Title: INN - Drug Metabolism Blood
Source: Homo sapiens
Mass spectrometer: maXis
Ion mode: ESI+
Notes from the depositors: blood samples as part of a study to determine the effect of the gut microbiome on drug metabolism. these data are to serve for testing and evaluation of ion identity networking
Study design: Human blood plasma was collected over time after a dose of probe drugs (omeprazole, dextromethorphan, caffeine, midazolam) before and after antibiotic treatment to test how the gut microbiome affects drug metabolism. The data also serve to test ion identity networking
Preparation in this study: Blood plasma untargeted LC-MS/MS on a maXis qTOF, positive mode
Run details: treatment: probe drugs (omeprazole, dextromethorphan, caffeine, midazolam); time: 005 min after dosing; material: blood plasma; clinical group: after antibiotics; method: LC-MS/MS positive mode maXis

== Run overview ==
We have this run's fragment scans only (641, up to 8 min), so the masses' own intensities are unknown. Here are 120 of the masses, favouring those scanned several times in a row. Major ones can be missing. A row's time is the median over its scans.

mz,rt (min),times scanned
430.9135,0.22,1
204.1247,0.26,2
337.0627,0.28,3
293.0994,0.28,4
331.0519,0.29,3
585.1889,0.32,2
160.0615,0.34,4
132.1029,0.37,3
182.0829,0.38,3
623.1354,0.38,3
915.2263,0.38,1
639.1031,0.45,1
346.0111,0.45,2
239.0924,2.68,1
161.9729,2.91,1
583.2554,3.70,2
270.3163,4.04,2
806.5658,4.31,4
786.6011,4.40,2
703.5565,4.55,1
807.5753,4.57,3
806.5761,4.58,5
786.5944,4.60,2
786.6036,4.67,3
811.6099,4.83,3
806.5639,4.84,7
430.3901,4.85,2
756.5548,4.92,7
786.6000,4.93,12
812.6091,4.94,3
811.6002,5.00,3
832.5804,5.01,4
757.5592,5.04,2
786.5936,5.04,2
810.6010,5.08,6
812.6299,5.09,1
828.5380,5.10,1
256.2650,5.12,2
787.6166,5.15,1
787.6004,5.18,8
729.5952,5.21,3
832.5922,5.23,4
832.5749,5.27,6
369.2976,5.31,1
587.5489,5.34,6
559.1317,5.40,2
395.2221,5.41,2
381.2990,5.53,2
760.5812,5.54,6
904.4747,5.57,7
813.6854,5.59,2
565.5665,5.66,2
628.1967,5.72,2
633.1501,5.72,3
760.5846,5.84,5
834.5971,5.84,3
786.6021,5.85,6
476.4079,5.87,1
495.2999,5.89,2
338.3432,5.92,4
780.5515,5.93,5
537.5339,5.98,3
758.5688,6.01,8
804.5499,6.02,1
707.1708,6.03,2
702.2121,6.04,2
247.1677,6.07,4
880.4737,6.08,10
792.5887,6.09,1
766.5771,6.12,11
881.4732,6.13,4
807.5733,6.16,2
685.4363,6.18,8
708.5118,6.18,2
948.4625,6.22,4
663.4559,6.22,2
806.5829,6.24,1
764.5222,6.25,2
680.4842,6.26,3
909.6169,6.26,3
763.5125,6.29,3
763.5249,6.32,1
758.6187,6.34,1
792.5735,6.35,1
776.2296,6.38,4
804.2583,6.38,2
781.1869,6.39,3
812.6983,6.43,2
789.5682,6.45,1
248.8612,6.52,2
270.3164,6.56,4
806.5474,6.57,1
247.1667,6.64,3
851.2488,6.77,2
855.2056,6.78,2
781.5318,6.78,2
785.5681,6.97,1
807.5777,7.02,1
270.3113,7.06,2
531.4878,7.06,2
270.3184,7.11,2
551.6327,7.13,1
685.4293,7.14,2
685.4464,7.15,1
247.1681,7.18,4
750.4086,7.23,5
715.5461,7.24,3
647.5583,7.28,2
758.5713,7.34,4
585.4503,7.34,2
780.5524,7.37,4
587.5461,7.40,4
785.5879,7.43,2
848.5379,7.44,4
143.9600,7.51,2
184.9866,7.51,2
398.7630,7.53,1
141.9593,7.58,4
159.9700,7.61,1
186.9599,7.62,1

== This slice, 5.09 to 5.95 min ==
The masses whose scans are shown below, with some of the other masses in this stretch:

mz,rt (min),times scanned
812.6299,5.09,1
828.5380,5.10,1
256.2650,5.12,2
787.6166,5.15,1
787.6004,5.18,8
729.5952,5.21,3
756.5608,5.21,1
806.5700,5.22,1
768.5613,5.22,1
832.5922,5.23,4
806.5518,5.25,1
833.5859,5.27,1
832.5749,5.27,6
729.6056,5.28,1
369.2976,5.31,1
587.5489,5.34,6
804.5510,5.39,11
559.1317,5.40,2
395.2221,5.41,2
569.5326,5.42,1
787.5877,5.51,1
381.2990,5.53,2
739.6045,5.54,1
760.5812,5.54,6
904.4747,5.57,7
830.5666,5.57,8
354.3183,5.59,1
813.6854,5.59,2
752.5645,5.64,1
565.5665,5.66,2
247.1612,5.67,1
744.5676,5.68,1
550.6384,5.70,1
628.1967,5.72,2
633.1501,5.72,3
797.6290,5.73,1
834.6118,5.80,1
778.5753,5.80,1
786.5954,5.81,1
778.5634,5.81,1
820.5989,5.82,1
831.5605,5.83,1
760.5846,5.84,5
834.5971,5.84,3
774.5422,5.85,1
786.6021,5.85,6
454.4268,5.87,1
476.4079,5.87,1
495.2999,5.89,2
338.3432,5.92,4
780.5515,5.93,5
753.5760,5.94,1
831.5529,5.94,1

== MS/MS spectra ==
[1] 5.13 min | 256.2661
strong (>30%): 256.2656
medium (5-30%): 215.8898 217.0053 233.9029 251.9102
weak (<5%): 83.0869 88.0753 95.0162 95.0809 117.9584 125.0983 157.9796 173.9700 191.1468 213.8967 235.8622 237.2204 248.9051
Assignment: Best ion formula, uncertain: C16H34NO+. A better scan would help confirm this.

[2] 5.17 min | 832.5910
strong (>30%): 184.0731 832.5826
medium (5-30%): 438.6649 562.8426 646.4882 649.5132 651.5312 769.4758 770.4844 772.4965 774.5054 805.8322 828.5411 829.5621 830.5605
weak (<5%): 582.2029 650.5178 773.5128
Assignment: Best ion formula, uncertain: C46H84NNaO8P+. Another ion of the same compound would help confirm this. (p = 0.84).
Peak formulas, by exact mass:
773.5128 = C43H75NaO8P+
774.5054 = C42H74NNaO8P+
832.5826 = C46H84NNaO8P+ (precursor)

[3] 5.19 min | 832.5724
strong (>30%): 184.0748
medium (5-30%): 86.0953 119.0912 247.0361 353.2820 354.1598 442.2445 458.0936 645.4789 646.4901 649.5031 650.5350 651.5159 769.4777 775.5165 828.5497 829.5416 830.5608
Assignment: C44H83NO11P+; most likely C44H82NO11P as [M+H]+. No structure assigned. (p = 0.74).
Peak formulas, by exact mass:
86.0953 = C5H12N+
442.2445 = C22H36NO8+
775.5165 = C41H76O11P+

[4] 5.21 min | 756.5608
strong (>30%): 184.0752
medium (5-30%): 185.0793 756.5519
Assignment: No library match. Ranked ion formulas (unconfirmed): C42H78NO10+, score 0.15.

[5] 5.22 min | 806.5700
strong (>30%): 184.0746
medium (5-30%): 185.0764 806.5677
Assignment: phosphatidylcholine; PC 38:6; C46H80NO8P; [M+H]+.

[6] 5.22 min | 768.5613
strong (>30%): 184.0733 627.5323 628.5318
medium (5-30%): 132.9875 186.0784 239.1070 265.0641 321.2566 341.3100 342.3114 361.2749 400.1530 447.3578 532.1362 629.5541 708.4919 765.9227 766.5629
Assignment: Best ion formula, uncertain: C43H79NO8P+. (p = 0.58). Likely class: Glycerophospholipids.
Peak formulas, by exact mass:
184.0733 = C5H15NO4P+
361.2749 = C23H37O3+
447.3578 = C25H52O4P+
627.5323 = C41H71O4+
628.5318 = C40H70NO4+
629.5541 = C41H73O4+
708.4919 = C40H71NO7P+

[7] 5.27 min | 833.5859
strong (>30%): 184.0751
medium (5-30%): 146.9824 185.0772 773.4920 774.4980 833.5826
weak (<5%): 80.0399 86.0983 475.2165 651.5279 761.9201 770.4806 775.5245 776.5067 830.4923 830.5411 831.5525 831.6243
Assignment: A weak lead: PC 40:7, C48H82NO8P, [M+H]+. What was isolated is the M+1 isotope of that ion. (p = 0.63)

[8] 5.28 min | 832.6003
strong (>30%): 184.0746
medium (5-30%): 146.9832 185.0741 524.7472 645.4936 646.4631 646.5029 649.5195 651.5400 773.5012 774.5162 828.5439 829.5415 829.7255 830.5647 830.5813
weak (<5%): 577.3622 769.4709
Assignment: Ion formula C47H88KNO6P+; adduct and structure open. Another ion of the same compound would help confirm this. (p = 0.93).
Peak formulas, by exact mass:
646.4631 = C33H70KNO6P+
774.5162 = C43H78KNO6P+

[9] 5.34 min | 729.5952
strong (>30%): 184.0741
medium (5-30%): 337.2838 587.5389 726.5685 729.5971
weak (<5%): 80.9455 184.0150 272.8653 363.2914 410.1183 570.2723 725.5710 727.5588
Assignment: SM 36:2;O2, C41H81N2O6P, [M+H]+; sphingomyelin by its class-specific fragments.

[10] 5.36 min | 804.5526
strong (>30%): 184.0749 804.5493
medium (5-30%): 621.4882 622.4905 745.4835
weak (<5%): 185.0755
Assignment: Lipid PC 38:7 (C46H78NO8P, [M+H]+); chains and positions are not fixed. (p = 0.94).
Peak formulas, by exact mass:
745.4835 = C43H70O8P+
804.5493 = C46H79NO8P+ (precursor)

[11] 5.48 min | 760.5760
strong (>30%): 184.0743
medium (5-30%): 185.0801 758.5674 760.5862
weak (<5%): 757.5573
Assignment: C42H83NO8P+; most likely C42H82NO8P as [M+H]+. No structure assigned. (p = 0.82) Likely class: Glycerophospholipids. A better scan would help confirm this.

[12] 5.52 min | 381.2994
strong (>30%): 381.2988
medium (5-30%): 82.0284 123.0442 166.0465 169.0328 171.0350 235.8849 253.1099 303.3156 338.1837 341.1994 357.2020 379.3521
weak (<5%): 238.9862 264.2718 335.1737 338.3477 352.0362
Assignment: Ion formula C21H42NaO4+; adduct and structure open. Another ion of the same compound would help confirm this.

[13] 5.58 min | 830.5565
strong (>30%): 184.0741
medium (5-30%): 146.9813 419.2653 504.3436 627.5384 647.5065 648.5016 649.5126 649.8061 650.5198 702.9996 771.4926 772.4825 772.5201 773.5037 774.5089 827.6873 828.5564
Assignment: Best ion formula, uncertain: C44H81NO11P+. (p = 0.53).
Peak formulas, by exact mass:
419.2653 = C21H39O8+
504.3436 = C26H51NO6P+
627.5384 = C41H71O4+
772.4825 = C40H71NO11P+
772.5201 = C41H75NO10P+
773.5037 = C41H74O11P+

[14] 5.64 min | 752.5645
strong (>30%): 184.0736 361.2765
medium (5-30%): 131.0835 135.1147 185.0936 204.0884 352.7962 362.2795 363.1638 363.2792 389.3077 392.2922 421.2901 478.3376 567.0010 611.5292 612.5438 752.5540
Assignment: Best ion formula, uncertain: C43H79NO7P+. (p = 0.74). Likely class: Glycerophospholipids.
Peak formulas, by exact mass:
185.0936 = C6H18O4P+
612.5438 = C37H75NO3P+
752.5540 = C43H79NO7P+ (precursor)

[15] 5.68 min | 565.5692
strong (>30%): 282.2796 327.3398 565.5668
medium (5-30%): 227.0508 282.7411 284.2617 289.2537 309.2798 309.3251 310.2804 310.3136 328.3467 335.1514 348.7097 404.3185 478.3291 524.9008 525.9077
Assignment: Ion formula C36H73N2O2+; adduct and structure open. A better scan would help confirm this.

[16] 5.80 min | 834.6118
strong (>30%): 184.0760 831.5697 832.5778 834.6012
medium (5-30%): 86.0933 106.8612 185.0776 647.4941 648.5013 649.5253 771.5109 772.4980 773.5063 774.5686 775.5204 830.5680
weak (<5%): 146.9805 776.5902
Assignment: Best ion formula, uncertain: C48H85NO8P+. A better scan would help confirm this.

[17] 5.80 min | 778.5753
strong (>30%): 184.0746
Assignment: C45H81NO7P+; most likely C45H80NO7P as [M+H]+. No structure assigned. (p = 0.81) Likely class: Glycerophospholipids.

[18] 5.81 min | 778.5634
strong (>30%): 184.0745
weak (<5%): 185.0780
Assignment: C41H81NO10P+; most likely C41H80NO10P as [M+H]+. No structure assigned. (p = 0.82) Likely class: Glycerophospholipids.

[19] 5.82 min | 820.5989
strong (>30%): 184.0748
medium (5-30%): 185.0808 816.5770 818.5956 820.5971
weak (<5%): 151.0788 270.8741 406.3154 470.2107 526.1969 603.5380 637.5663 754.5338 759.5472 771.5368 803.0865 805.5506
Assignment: Best ion formula, uncertain: C46H88KNO6P+. Another ion of the same compound would help confirm this. (p = 0.85).
Peak formulas, by exact mass:
759.5472 = C44H81KO5P+
820.5971 = C46H88KNO6P+ (precursor)

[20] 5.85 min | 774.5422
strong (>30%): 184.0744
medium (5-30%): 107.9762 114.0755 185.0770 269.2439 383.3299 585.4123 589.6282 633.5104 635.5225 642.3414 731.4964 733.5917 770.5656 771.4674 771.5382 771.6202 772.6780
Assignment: Best ion formula, uncertain: C45H77NO7P+.
Peak formulas, by exact mass:
383.3299 = C27H43O+
731.4964 = C43H72O7P+

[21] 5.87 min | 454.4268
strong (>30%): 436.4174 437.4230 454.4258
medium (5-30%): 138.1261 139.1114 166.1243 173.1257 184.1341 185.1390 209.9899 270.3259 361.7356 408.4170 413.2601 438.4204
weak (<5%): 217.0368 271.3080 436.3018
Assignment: Tentatively 10-(octadecylamino)-10-oxodecanoic acid, CCCCCCCCCCCCCCCCCCNC(=O)CCCCCCCCC(=O)O or a related isomer (C28H55NO3, [M+H]+). (p = 0.61). Likely class: Fatty Acyls.
Peak formulas, by exact mass:
138.1261 = C9H16N+
139.1114 = C9H15O+
166.1243 = C10H16NO+
184.1341 = C10H18NO2+
408.4170 = C27H54NO+
436.4174 = C28H54NO2+
454.4258 = C28H56NO3+ (precursor)

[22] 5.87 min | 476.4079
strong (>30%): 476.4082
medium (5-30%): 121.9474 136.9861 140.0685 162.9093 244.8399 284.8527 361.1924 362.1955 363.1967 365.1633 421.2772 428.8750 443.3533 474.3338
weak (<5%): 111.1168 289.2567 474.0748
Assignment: Elutes with scan 21, and together they fit one molecule, C28H55NO3, as [M+H]+ there and [M+Na]+ here. So this ion is probably C28H55NNaO3+.

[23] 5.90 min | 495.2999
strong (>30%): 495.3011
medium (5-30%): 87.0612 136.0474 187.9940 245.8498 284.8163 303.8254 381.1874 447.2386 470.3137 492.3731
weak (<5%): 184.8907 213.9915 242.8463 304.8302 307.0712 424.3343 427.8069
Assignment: Ion formula C29H45NaO3P+; adduct and structure open. Another ion of the same compound would help confirm this.

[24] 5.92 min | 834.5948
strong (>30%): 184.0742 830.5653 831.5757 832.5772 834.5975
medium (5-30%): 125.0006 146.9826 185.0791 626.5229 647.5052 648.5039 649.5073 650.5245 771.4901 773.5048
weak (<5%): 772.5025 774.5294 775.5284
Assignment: Likely the lipid PC 40:6 (C48H84NO8P, [M+H]+).

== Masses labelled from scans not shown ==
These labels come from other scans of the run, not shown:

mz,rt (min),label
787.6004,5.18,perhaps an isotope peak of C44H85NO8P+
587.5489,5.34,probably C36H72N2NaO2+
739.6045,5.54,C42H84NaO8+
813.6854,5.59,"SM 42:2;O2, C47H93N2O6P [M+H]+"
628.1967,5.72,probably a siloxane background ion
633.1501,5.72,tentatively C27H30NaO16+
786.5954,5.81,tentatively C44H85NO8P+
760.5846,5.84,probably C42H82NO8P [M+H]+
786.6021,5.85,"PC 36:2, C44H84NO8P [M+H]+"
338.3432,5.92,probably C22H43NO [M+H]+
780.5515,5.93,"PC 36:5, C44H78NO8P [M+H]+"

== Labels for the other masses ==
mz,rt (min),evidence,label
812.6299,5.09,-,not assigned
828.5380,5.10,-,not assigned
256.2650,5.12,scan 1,tentatively C16H34NO+
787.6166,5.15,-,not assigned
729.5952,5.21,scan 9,"SM 36:2;O2, C41H81N2O6P [M+H]+"
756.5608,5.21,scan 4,not assigned
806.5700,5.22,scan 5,"PC 38:6, C46H80NO8P [M+H]+"
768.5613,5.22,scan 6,tentatively C43H79NO8P+
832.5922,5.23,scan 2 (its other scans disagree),tentatively C46H84NNaO8P+
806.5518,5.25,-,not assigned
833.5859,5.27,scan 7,perhaps an isotope peak of C48H83NO8P+
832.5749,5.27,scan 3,probably C44H82NO11P [M+H]+
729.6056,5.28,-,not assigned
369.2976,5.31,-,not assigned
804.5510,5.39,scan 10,"PC 38:7, C46H78NO8P [M+H]+"
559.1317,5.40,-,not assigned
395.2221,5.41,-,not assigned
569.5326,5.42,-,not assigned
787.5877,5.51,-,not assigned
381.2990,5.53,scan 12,probably C21H42NaO4+
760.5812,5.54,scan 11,probably C42H82NO8P [M+H]+
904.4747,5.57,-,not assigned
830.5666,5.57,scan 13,tentatively C44H81NO11P+
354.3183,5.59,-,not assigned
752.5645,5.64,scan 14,tentatively C43H79NO7P+
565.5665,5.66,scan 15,probably C36H73N2O2+
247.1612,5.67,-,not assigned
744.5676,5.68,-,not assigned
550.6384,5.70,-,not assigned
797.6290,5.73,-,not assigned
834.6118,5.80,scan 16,tentatively C48H85NO8P+
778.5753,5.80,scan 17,probably C45H80NO7P [M+H]+
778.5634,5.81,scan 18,probably C41H80NO10P [M+H]+
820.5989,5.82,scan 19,tentatively C46H88KNO6P+
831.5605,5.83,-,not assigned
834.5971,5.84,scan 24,"likely PC 40:6, C48H84NO8P [M+H]+"
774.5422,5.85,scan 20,tentatively C45H77NO7P+
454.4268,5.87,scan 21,"tentatively 10-(octadecylamino)-10-oxodecanoic acid or an isomer, C28H55NO3 [M+H]+, usually a lab contaminant"
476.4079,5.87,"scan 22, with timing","probably [M+Na]+ of the molecule that gives 454.4268 (tentatively 10-(octadecylamino)-10-oxodecanoic acid or an isomer), usually a lab contaminant"
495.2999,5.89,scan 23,probably C29H45NaO3P+
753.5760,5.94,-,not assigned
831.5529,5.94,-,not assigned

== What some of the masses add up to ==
- At 5.87 min, 2 masses probably come from one molecule, tentatively 10-(octadecylamino)-10-oxodecanoic acid or an isomer (C28H55NO3), usually a lab contaminant: 454.4268 [M+H]+ and 476.4079 [M+Na]+.